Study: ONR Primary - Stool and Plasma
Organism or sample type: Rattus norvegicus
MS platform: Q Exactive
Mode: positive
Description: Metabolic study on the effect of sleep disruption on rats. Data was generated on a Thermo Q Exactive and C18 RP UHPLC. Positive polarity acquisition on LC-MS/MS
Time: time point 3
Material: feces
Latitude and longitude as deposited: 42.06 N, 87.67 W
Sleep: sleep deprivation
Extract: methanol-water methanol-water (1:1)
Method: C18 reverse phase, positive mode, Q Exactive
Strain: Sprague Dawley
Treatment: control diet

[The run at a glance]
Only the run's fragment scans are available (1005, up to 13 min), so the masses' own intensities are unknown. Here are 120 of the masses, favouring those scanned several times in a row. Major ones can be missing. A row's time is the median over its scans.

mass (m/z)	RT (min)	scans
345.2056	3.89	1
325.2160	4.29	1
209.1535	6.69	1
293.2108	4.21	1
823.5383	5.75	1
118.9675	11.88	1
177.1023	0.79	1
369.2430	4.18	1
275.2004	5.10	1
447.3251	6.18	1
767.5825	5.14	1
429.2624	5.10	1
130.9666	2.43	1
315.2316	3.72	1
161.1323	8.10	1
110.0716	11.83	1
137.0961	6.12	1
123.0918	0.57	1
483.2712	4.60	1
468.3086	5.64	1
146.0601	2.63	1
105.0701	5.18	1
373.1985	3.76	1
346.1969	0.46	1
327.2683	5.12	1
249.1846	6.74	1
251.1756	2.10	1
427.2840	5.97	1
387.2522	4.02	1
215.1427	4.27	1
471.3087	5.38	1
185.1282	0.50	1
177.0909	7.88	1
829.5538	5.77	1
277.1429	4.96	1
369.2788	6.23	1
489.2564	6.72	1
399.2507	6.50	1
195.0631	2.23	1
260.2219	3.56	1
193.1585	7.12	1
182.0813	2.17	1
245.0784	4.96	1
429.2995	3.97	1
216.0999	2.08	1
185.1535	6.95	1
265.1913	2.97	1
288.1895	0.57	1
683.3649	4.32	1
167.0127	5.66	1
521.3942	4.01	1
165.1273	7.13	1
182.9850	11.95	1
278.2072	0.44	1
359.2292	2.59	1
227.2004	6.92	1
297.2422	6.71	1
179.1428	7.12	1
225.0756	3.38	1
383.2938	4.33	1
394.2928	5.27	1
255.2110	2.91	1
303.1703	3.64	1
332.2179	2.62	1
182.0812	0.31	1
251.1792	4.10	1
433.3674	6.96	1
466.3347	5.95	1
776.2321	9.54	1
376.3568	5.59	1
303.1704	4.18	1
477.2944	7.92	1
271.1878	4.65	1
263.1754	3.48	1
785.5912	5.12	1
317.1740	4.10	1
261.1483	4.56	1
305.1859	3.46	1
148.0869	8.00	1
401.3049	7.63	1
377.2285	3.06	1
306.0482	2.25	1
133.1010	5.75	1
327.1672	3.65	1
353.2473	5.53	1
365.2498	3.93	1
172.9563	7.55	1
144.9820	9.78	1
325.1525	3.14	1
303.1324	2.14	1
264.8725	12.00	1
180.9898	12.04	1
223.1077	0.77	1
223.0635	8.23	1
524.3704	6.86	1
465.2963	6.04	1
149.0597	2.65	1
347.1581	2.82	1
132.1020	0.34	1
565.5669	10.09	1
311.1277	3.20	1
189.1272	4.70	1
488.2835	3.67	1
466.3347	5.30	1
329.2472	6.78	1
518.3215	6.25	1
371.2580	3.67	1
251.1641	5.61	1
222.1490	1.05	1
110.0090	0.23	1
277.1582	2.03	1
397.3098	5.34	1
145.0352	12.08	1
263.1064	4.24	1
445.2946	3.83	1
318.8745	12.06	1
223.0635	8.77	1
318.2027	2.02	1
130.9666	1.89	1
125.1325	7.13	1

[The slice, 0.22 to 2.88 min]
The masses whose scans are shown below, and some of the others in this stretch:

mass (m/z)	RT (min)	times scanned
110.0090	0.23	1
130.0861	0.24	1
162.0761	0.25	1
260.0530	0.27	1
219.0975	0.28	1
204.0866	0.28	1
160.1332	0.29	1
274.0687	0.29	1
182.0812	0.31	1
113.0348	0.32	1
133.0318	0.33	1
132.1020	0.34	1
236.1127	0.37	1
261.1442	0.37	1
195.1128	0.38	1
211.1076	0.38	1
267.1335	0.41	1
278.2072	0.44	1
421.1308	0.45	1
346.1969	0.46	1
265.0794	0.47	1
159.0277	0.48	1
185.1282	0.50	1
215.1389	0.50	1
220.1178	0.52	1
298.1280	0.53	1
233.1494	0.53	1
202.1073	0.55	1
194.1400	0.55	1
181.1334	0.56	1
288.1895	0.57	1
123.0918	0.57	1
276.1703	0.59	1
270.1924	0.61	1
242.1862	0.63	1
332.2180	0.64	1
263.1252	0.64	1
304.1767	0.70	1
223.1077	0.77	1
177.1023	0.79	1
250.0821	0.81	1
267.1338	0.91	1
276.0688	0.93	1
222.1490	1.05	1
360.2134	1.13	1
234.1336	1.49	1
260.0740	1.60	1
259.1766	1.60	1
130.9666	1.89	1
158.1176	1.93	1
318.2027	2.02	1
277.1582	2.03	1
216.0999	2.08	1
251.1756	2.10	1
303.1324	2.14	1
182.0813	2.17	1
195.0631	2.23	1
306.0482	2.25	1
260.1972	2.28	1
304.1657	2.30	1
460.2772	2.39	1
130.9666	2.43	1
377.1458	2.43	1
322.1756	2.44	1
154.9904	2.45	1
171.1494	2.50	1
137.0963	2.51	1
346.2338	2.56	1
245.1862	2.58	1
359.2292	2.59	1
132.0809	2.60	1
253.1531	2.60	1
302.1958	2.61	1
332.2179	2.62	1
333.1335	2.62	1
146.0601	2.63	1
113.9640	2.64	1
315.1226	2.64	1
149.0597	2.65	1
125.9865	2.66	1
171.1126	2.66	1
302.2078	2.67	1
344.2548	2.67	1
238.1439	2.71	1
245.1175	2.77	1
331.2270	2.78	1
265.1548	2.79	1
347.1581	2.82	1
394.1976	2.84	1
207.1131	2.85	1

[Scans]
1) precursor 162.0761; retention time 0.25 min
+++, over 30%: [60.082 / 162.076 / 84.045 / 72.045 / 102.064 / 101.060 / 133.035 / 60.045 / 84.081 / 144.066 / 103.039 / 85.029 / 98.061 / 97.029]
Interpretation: Composition C6H12NO4+; not identified further.
Candidates for C6H13NO5 [M+H-H2O]+, with the chance of each:
Glucosamine, NC1C(O)OC(CO)C(O)C1O, p=0.11
2-amino-6-(hydroxymethyl)oxane-3,4,5-triol, NC1OC(CO)C(O)C(O)C1O, p=0.09
3-amino-3-deoxy-glucopyranose, NC1C(O)C(O)OC(CO)C1O, p=0.04
something else, p=0.76
Assigned peaks:
60.045 C2H6NO+
60.082 C3H10N+
72.045 C3H6NO+ loss of C3H6O3
84.045 C4H6NO+ loss of C2H6O3
84.081 C5H10N+ loss of CH2O4
85.029 C4H5O2+ loss of C2H7NO2
97.029 C5H5O2+
98.061 C5H8NO+ loss of CH2O2 + H2O
101.060 C5H9O2+ loss of CH3NO2
103.039 C4H7O3+ loss of C2H5NO
144.066 C6H10NO3+ loss of H2O
162.076 C6H12NO4+ (precursor)

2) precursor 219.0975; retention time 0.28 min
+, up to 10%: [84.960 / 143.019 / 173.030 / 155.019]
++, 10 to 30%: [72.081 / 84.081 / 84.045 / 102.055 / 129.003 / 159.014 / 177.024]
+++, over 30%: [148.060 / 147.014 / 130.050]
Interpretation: Likely formula C8H14N2O5 ([M+H]+, ion C8H15N2O5+).
Candidates for C8H14N2O5 [M+H]+, with the chance of each:
Alanine glutamate, CC(N)C(=O)NC(CCC(=O)O)C(=O)O, p=0.47
something else, p=0.53
Assigned peaks:
72.081 C4H10N+
84.045 C4H6NO+
84.081 C5H10N+
102.055 C4H8NO2+
130.050 C5H8NO3+ loss of C3H7NO2
148.060 C5H10NO4+ loss of C3H5NO

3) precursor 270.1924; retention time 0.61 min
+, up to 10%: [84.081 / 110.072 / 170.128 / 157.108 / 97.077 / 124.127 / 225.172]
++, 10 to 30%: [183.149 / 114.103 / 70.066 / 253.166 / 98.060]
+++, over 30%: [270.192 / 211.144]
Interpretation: Composition C12H24N5O2+; not identified further.
Assigned peaks:
70.066 C4H8N+
84.081 C5H10N+
97.077 C5H9N2+
98.060 C5H8NO+
110.072 C5H8N3+
114.103 C5H12N3+
157.108 C6H13N4O+
183.149 C10H19N2O+ loss of C2H5N3O
211.144 C11H19N2O2+ loss of CH5N3
225.172 C11H21N4O+ loss of CH3NO
253.166 C12H21N4O2+ loss of NH3
270.192 C12H24N5O2+ (precursor)

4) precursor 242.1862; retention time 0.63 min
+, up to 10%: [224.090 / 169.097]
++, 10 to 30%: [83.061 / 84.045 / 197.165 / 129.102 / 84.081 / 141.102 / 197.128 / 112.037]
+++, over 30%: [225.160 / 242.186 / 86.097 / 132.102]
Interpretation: Ion formula probably C12H24N3O2+.
Candidates for C12H23N3O2 [M+H]+, with the chance of each:
3-(4-aminobutyl)-6-(2-methylpropyl)piperazine-2,5-dione, CC(C)CC1NC(=O)C(CCCCN)NC1=O, p=0.28
3-(4-aminobutyl)-6-[(2S)-butan-2-yl]piperazine-2,5-dione, CCC(C)C1NC(=O)C(CCCCN)NC1=O (in silico), p=0.04
something else, p=0.68
Assigned peaks:
83.061 C4H7N2+
84.045 C4H6NO+
84.081 C5H10N+
86.097 C5H12N+
129.102 C6H13N2O+
132.102 C6H14NO2+
141.102 C7H13N2O+
169.097 C8H13N2O2+ loss of C4H11N
197.128 C10H17N2O2+ loss of C2H7N
197.165 C11H21N2O+ loss of CH3NO
225.160 C12H21N2O2+ loss of NH3
242.186 C12H24N3O2+ (precursor)

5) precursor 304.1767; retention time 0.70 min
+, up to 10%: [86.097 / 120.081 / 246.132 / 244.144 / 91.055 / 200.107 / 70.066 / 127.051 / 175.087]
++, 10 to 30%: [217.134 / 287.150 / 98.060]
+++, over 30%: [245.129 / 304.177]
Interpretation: Composition C15H22N5O2+; not identified further. Class: Carboxylic acids and derivatives.
Assigned peaks:
86.097 C5H12N+
91.055 C7H7+
98.060 C5H8NO+
120.081 C8H10N+
217.134 C13H17N2O+ loss of C2H5N3O
244.144 C14H18N3O+ loss of CH4N2O
245.129 C14H17N2O2+ loss of CH5N3
287.150 C15H19N4O2+ loss of NH3
304.177 C15H22N5O2+ (precursor)

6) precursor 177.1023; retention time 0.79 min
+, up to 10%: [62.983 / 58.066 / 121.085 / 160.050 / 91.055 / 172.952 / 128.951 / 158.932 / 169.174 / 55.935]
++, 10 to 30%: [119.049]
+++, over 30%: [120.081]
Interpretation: Composition C10H13N2O+; not identified further. May be an in-source fragment.
Assigned peaks:
58.066 C3H8N+
91.055 C7H7+ loss of C3H6N2O
119.049 C8H7O+ loss of C2H6N2
120.081 C8H10N+ loss of C2H3NO

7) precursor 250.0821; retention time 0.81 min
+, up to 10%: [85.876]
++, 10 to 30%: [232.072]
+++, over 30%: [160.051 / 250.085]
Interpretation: Likely formula C11H11N3O4 ([M+H]+, ion C11H12N3O4+).
Candidates for C11H11N3O4 [M+H]+, with the chance of each:
methyl 2-(methoxycarbonylamino)benzimidazole-1-carboxylate, COC(=O)Nc1nc2ccccc2n1C(=O)OC, p=0.10
ethyl 5-methyl-3-nitroimidazo[1,2-a]pyridine-2-carboxylate, CCOC(=O)c1nc2cccc(C)n2c1[N+](=O)[O-], p=0.03
dimethyl 2-iminobenzimidazole-1,3-dicarboxylate, COC(=O)n1c(=N)n(C(=O)OC)c2ccccc21, p=0.03
something else, p=0.84
Assigned peaks:
160.051 C8H6N3O+ loss of C3H6O3
232.072 C11H10N3O3+ loss of H2O
250.085 C11H12N3O4+ (precursor)

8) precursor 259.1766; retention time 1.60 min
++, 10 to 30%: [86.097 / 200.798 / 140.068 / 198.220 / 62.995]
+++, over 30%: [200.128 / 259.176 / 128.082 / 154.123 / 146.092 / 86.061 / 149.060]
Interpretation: Likely formula C11H22N4O3 ([M+H]+, ion C11H23N4O3+). Class: Carboxylic acids and derivatives.
Assigned peaks:
86.061 C4H8NO+
86.097 C5H12N+
128.082 C5H10N3O+
146.092 C5H12N3O2+
154.123 C9H16NO+
200.128 C10H18NO3+ loss of CH5N3
259.176 C11H23N4O3+ (precursor)

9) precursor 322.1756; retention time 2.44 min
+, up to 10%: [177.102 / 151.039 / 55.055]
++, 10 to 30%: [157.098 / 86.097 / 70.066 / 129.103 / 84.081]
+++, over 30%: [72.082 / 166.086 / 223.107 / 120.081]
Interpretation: [M+H]+ of C16H23N3O4; a weak lead is Val-Gly-Phe, CC(C)C(N)C(=O)NCC(=O)NC(Cc1ccccc1)C(=O)O or something close to it. Class: Polypeptides.
Assigned peaks:
55.055 C4H7+
70.066 C4H8N+
72.082 C4H10N+
84.081 C5H10N+
86.097 C5H12N+
120.081 C8H10N+
129.103 C6H13N2O+
151.039 C8H7O3+
157.098 C7H13N2O2+
166.086 C9H12NO2+
177.102 C10H13N2O+

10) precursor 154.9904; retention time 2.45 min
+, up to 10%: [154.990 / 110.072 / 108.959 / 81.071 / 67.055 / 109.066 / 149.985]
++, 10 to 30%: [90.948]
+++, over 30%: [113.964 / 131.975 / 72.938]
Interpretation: Likely inorganic or metal-containing ion.

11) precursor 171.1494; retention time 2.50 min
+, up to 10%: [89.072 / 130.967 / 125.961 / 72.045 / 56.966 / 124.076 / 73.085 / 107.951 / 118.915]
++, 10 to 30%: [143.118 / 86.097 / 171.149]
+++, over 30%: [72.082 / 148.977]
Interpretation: Likely formula C9H18N2O ([M+H]+, ion C9H19N2O+). This scan alone may not settle the call.
Candidates for C9H18N2O [M+H]+, with the chance of each:
CC(C)C(N)C(=O)N1CCCC1, p=0.12
something else, p=0.88
Assigned peaks:
72.045 C3H6NO+ loss of C6H13N
72.082 C4H10N+ loss of C5H9NO
86.097 C5H12N+ loss of C4H7NO
89.072 C3H9N2O+ loss of C6H10
143.118 C7H15N2O+ loss of C2H4
171.149 C9H19N2O+ (precursor)

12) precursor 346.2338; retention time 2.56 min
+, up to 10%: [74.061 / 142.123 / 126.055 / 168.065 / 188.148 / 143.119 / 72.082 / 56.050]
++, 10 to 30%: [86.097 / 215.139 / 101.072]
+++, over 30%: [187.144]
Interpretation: Likely formula C16H31N3O5 ([M+H]+, ion C16H32N3O5+). Class: Polypeptides.
Candidates for C16H31N3O5 [M+H]+, with the chance of each:
Thr-Ile-Ile, CCC(C)C(NC(=O)C(NC(=O)C(N)C(C)O)C(C)CC)C(=O)O, p=0.13
Thr-Ile-Leu, CCC(C)C(NC(=O)C(N)C(C)O)C(=O)NC(CC(C)C)C(=O)O, p=0.07
Thr-Leu-Ile, CCC(C)C(NC(=O)C(CC(C)C)NC(=O)C(N)C(C)O)C(=O)O, p=0.05
something else, p=0.75
Assigned peaks:
74.061 C3H8NO+
86.097 C5H12N+
101.072 C4H9N2O+
126.055 C6H8NO2+
142.123 C8H16NO+
187.144 C9H19N2O2+
215.139 C10H19N2O3+

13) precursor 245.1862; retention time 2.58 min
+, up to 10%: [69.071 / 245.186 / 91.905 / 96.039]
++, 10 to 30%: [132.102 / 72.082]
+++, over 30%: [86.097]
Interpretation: Likely formula C12H24N2O3 ([M+H]+, ion C12H25N2O3+).
Candidates for C12H24N2O3 [M+H]+, with the chance of each:
Isoleucylisoleucine, CCC(C)C(N)C(=O)NC(C(=O)O)C(C)CC, p=0.06
Leucylleucine, CC(C)CC(N)C(=O)NC(CC(C)C)C(=O)O, p=0.05
H-Leu-Ile-OH, CCC(C)C(NC(=O)C(N)CC(C)C)C(=O)O, p=0.05
H-Ile-Leu-OH, CCC(C)C(N)C(=O)NC(CC(C)C)C(=O)O, p=0.04
something else, p=0.80
Assigned peaks:
69.071 C5H9+
72.082 C4H10N+
86.097 C5H12N+
132.102 C6H14NO2+
245.186 C12H25N2O3+ (precursor)

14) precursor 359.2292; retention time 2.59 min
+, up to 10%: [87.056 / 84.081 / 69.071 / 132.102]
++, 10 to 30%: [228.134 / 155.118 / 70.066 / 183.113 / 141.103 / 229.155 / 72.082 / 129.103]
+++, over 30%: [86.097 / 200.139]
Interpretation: [M+H]+ of C16H30N4O5; a weak lead is Asn-Ile-Leu, CCC(C)C(NC(=O)C(N)CC(N)=O)C(=O)NC(CC(C)C)C(=O)O or something close to it. Class: Polypeptides.
Assigned peaks:
69.071 C5H9+
70.066 C4H8N+
72.082 C4H10N+
84.081 C5H10N+
86.097 C5H12N+
87.056 C3H7N2O+
129.103 C6H13N2O+
132.102 C6H14NO2+
141.103 C7H13N2O+
155.118 C8H15N2O+
183.113 C9H15N2O2+
200.139 C9H18N3O2+
228.134 C10H18N3O3+
229.155 C11H21N2O3+

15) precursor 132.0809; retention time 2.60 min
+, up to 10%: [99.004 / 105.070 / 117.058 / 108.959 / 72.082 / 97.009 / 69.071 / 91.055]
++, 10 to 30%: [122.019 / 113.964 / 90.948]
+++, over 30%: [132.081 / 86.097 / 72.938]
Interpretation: Ion formula probably C9H10N+. Much of the strong signal is not assigned to this ion.

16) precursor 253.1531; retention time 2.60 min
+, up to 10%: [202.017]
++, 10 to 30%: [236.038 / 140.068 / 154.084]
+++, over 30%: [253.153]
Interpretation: Ion formula probably C11H22N2NaO3+.
Assigned peaks:
140.068 C5H11NNaO2+
154.084 C6H13NNaO2+ loss of C5H9NO
253.153 C11H22N2NaO3+ (precursor)

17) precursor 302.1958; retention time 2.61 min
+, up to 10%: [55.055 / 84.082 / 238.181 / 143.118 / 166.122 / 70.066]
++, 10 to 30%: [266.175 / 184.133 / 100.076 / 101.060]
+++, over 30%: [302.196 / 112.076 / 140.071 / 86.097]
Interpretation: Likely formula C15H27NO5 ([M+H]+, ion C15H28NO5+).
Assigned peaks:
55.055 C4H7+
70.066 C4H8N+
84.082 C5H10N+
86.097 C5H12N+
100.076 C5H10NO+
101.060 C5H9O2+
112.076 C6H10NO+
140.071 C7H10NO2+
184.133 C10H18NO2+
238.181 C14H24NO2+ loss of CH2O2 + H2O
266.175 C15H24NO3+ loss of 2 H2O
302.196 C15H28NO5+ (precursor)

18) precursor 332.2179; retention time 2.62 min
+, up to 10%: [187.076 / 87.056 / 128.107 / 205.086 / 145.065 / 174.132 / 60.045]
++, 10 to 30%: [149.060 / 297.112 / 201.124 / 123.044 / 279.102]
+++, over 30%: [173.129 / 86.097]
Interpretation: [M+H]+ of C15H29N3O5; a weak lead is Ser-Ile-Ile, CCC(C)C(NC(=O)C(NC(=O)C(N)CO)C(C)CC)C(=O)O or something close to it.
Candidates for C15H29N3O5 [M+H]+, with the chance of each:
Ser-Ile-Ile, CCC(C)C(NC(=O)C(NC(=O)C(N)CO)C(C)CC)C(=O)O, p=0.09
Ser-Leu-Leu, CC(C)CC(NC(=O)C(CC(C)C)NC(=O)C(N)CO)C(=O)O, p=0.04
Ser-Ile-Leu, CCC(C)C(NC(=O)C(N)CO)C(=O)NC(CC(C)C)C(=O)O, p=0.03
something else, p=0.84
Assigned peaks:
60.045 C2H6NO+
86.097 C5H12N+
87.056 C3H7N2O+
123.044 C7H7O2+
128.107 C7H14NO+
145.065 C10H9O+
149.060 C9H9O2+
173.129 C8H17N2O2+
201.124 C9H17N2O3+

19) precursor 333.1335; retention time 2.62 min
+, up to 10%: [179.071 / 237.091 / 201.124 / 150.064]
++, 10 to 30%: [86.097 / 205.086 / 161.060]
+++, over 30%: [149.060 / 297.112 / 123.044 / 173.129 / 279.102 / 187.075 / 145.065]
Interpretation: Losses from the precursor: 2 H2O to 297.112, 3 H2O to 279.102, C6H10O4 to 187.075. Fragments with one fitting formula: 173.129 C8H17N2O2+, 123.044 C7H7O2+, 86.097 C5H12N+. No confident formula. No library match.

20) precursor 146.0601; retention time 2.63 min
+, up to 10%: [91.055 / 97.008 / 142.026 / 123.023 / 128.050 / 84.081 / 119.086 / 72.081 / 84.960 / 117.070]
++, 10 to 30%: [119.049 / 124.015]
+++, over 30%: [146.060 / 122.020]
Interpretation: Composition C9H8NO+; not identified further.

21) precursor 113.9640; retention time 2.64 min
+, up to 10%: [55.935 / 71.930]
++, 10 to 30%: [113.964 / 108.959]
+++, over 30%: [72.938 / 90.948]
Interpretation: Probably not a sample metabolite as such: iron adduct ion, FeC2H4NO+.

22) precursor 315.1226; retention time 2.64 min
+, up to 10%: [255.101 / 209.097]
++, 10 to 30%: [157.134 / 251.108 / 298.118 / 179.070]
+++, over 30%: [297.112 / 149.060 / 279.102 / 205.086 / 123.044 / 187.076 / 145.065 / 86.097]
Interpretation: Losses from the precursor: H2O to 297.112, 2 H2O to 279.102, CH2O2 + H2O to 251.108. Fragments with one fitting formula: 157.134 C8H17N2O+, 123.044 C7H7O2+. No confident formula. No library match.

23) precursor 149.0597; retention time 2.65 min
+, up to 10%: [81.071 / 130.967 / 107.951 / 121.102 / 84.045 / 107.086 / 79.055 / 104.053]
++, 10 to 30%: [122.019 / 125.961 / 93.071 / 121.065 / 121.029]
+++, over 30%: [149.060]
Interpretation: Composition C9H9O2+; not identified further. May be an in-source fragment.

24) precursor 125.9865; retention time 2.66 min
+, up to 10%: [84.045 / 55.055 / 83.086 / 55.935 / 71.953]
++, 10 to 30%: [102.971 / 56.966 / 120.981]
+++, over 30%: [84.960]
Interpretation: Probably not a sample metabolite as such: calcium adduct ion, CaC3H4NO2+.

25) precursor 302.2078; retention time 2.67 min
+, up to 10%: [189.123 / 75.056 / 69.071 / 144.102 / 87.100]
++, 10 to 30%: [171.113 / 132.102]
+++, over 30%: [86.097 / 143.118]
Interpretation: Likely formula C14H27N3O4 ([M+H]+, ion C14H28N3O4+).
Candidates for C14H27N3O4 [M+H]+, with the chance of each:
Gly-Ile-Ile, CCC(C)C(NC(=O)C(NC(=O)CN)C(C)CC)C(=O)O, p=0.17
Gly-Leu-Ile, CCC(C)C(NC(=O)C(CC(C)C)NC(=O)CN)C(=O)O, p=0.05
Gly-Ile-Leu, CCC(C)C(NC(=O)CN)C(=O)NC(CC(C)C)C(=O)O, p=0.04
something else, p=0.74
Assigned peaks:
69.071 C5H9+
75.056 C2H7N2O+
86.097 C5H12N+
132.102 C6H14NO2+
143.118 C7H15N2O+
144.102 C7H14NO2+
171.113 C8H15N2O2+
189.123 C8H17N2O3+

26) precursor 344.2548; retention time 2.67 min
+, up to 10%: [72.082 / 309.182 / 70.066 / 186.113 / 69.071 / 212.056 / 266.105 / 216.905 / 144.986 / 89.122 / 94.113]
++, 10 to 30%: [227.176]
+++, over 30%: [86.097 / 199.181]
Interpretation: Likely formula C17H33N3O4 ([M+H]+, ion C17H34N3O4+).
Candidates for C17H33N3O4 [M+H]+, with the chance of each:
Ile-Ile-Val, CCC(C)C(N)C(=O)NC(C(=O)NC(C(=O)O)C(C)C)C(C)CC, p=0.18
Leu-Ile-Val, CCC(C)C(NC(=O)C(N)CC(C)C)C(=O)NC(C(=O)O)C(C)C, p=0.07
Ile-Leu-Val, CCC(C)C(N)C(=O)NC(CC(C)C)C(=O)NC(C(=O)O)C(C)C, p=0.07
Leu-Leu-Val, CC(C)CC(N)C(=O)NC(CC(C)C)C(=O)NC(C(=O)O)C(C)C, p=0.05
something else, p=0.63
Assigned peaks:
70.066 C4H8N+
72.082 C4H10N+
86.097 C5H12N+
186.113 C9H16NO3+
199.181 C11H23N2O+
227.176 C12H23N2O2+

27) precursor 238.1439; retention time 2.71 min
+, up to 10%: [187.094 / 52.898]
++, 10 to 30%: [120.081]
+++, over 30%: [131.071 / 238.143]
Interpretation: Likely formula C13H19NO3 ([M+H]+, ion C13H20NO3+).
Candidates for C13H19NO3 [M+H]+, with the chance of each:
CCC(=O)OCC(O)CNc1cccc(C)c1 (in silico), p=0.20
something else, p=0.80
Assigned peaks:
120.081 C8H10N+
131.071 C6H11O3+
238.143 C13H20NO3+ (precursor)

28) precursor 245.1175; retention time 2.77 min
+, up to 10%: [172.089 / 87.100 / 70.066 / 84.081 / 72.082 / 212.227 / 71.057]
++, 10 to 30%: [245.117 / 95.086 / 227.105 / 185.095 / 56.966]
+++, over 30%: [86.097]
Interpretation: Fragments with one fitting formula: 95.086 C7H11+, 86.097 C5H12N+, 84.081 C5H10N+. No confident formula. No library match.

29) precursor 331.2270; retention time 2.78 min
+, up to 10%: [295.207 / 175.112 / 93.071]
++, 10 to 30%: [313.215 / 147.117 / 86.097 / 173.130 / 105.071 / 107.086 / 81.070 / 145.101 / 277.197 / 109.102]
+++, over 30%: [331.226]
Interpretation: Losses from the precursor: 2 H2O to 295.207, 3 H2O to 277.197. Fragments with one fitting formula: 147.117 C11H15+, 145.101 C11H13+, 109.102 C8H13+, 107.086 C8H11+, 105.071 C8H9+, 93.071 C7H9+, 86.097 C5H12N+, 81.070 C6H9+. No confident formula. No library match.

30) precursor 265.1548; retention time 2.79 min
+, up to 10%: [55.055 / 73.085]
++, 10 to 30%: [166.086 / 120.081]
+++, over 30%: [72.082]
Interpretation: Likely Valylphenylalanine, CC(C)C(N)C(=O)NC(Cc1ccccc1)C(=O)O or a close isomer (C14H20N2O3, [M+H]+).
Candidates for C14H20N2O3 [M+H]+, with the chance of each:
Valylphenylalanine, CC(C)C(N)C(=O)NC(Cc1ccccc1)C(=O)O, p=0.42
something else, p=0.58
Assigned peaks:
55.055 C4H7+
72.082 C4H10N+
120.081 C8H10N+
166.086 C9H12NO2+ loss of C5H9NO

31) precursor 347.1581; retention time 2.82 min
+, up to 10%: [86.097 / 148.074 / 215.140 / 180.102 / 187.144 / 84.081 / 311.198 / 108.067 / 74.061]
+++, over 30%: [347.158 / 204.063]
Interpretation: Fragments with one fitting formula: 86.097 C5H12N+, 84.081 C5H10N+, 74.061 C3H8NO+. No confident formula. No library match.

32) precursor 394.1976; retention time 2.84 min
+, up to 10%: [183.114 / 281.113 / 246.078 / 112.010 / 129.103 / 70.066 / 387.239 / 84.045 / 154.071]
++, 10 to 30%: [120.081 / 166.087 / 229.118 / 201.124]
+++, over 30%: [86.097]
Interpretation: Likely formula C19H27N3O6 ([M+H]+, ion C19H28N3O6+).
Assigned peaks:
70.066 C4H8N+
84.045 C4H6NO+
86.097 C5H12N+
120.081 C8H10N+
129.103 C6H13N2O+
154.071 C4H12NO5+
166.087 C9H12NO2+
183.114 C9H15N2O2+
201.124 C9H17N2O3+
229.118 C10H17N2O4+
281.113 C13H17N2O5+

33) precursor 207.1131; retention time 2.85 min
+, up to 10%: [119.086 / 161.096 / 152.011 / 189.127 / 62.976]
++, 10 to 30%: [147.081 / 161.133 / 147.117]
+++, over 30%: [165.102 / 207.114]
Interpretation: Ion formula probably C11H15N2O2+.
Assigned peaks:
119.086 C9H11+ loss of C2H4N2O2
147.081 C10H11O+ loss of CH4N2O
165.102 C9H13N2O+ loss of C2H2O
207.114 C11H15N2O2+ (precursor)

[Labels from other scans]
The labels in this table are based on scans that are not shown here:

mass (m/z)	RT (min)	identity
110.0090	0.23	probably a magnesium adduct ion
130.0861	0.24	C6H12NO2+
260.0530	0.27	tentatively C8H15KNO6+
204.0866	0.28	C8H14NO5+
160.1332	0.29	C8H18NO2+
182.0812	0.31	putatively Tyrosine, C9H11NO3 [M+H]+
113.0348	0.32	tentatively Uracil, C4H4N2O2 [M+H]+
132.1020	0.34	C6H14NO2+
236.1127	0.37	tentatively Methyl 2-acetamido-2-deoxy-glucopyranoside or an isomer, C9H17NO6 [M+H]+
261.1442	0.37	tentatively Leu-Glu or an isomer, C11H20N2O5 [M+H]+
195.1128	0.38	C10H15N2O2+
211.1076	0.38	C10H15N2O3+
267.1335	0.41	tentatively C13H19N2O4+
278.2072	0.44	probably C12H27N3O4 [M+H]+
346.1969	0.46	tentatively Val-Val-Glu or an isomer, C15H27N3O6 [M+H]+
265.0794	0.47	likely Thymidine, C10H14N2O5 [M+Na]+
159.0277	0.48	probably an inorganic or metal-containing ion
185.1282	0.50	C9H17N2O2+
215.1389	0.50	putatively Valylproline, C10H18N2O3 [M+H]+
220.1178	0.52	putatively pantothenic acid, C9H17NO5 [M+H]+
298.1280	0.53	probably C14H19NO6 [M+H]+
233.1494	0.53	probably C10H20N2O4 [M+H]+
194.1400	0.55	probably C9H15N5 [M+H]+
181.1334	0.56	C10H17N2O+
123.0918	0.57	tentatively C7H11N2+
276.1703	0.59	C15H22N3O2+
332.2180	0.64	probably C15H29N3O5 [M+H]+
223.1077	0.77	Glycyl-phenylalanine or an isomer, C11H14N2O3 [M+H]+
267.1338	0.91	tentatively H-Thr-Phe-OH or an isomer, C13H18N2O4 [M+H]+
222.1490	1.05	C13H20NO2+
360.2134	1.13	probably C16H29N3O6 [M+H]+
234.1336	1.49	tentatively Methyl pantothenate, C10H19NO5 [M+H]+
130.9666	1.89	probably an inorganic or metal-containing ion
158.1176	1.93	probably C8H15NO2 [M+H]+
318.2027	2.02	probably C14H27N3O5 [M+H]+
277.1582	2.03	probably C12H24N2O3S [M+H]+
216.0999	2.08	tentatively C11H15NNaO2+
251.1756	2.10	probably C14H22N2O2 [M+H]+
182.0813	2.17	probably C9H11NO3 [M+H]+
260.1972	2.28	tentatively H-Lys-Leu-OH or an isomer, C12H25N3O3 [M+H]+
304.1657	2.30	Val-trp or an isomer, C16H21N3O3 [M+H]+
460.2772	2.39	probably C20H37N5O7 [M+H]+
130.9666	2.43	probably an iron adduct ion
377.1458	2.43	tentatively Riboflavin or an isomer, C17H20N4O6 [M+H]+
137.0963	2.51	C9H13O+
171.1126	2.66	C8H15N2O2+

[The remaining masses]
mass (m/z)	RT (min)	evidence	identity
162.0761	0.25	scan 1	C6H12NO4+
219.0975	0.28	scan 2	probably C8H14N2O5 [M+H]+
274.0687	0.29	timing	probably [M+K]+ of the molecule that gives 236.1127 (tentatively Methyl 2-acetamido-2-deoxy-glucopyranoside or an isomer)
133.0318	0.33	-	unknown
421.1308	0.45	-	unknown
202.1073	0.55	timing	probably [M+H-H2O]+ of the molecule that gives 220.1178 (putatively pantothenic acid)
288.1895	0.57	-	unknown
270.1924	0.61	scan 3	C12H24N5O2+
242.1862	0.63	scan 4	tentatively C12H24N3O2+
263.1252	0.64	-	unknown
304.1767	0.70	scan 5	C15H22N5O2+
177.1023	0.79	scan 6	C10H13N2O+
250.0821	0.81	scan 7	probably C11H11N3O4 [M+H]+
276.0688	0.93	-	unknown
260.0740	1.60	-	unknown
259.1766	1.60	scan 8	probably C11H22N4O3 [M+H]+
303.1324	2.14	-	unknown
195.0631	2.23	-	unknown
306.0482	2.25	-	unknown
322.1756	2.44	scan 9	tentatively Val-Gly-Phe or an isomer, C16H23N3O4 [M+H]+
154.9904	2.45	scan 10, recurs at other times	probably an inorganic or metal-containing ion (perhaps background, or a peak's tail)
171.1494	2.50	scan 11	probably C9H18N2O [M+H]+
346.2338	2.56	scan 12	probably C16H31N3O5 [M+H]+
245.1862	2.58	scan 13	probably C12H24N2O3 [M+H]+
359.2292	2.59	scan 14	tentatively Asn-Ile-Leu or an isomer, C16H30N4O5 [M+H]+
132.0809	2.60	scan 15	tentatively C9H10N+ (the spectrum may be mixed)
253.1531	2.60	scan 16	tentatively C11H22N2NaO3+
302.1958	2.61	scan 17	probably C15H27NO5 [M+H]+
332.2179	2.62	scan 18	tentatively Ser-Ile-Ile or an isomer, C15H29N3O5 [M+H]+
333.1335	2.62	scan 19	unknown
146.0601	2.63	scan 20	probably C9H8NO+
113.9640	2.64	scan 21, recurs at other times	probably an iron adduct ion (perhaps background, or a peak's tail)
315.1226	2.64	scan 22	unknown
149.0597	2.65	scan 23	probably C9H9O2+
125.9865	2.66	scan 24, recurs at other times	probably a calcium adduct ion (perhaps background, or a peak's tail)
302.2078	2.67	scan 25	probably C14H27N3O4 [M+H]+
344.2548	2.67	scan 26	probably C17H33N3O4 [M+H]+
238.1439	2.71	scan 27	probably C13H19NO3 [M+H]+
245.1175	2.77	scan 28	unknown
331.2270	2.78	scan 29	unknown
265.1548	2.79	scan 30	likely Valylphenylalanine or an isomer, C14H20N2O3 [M+H]+
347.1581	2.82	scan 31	unknown
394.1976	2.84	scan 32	probably C19H27N3O6 [M+H]+
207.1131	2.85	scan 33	tentatively C11H15N2O2+

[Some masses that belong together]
- At 0.37 min, 2 masses probably come from one molecule, tentatively Methyl 2-acetamido-2-deoxy-glucopyranoside or an isomer (C9H17NO6): 236.1127 [M+H]+ and 274.0687 [M+K]+.
- At 0.52 min, 2 masses probably come from one molecule, putatively pantothenic acid (C9H17NO5): 220.1178 [M+H]+ and 202.1073 [M+H-H2O]+.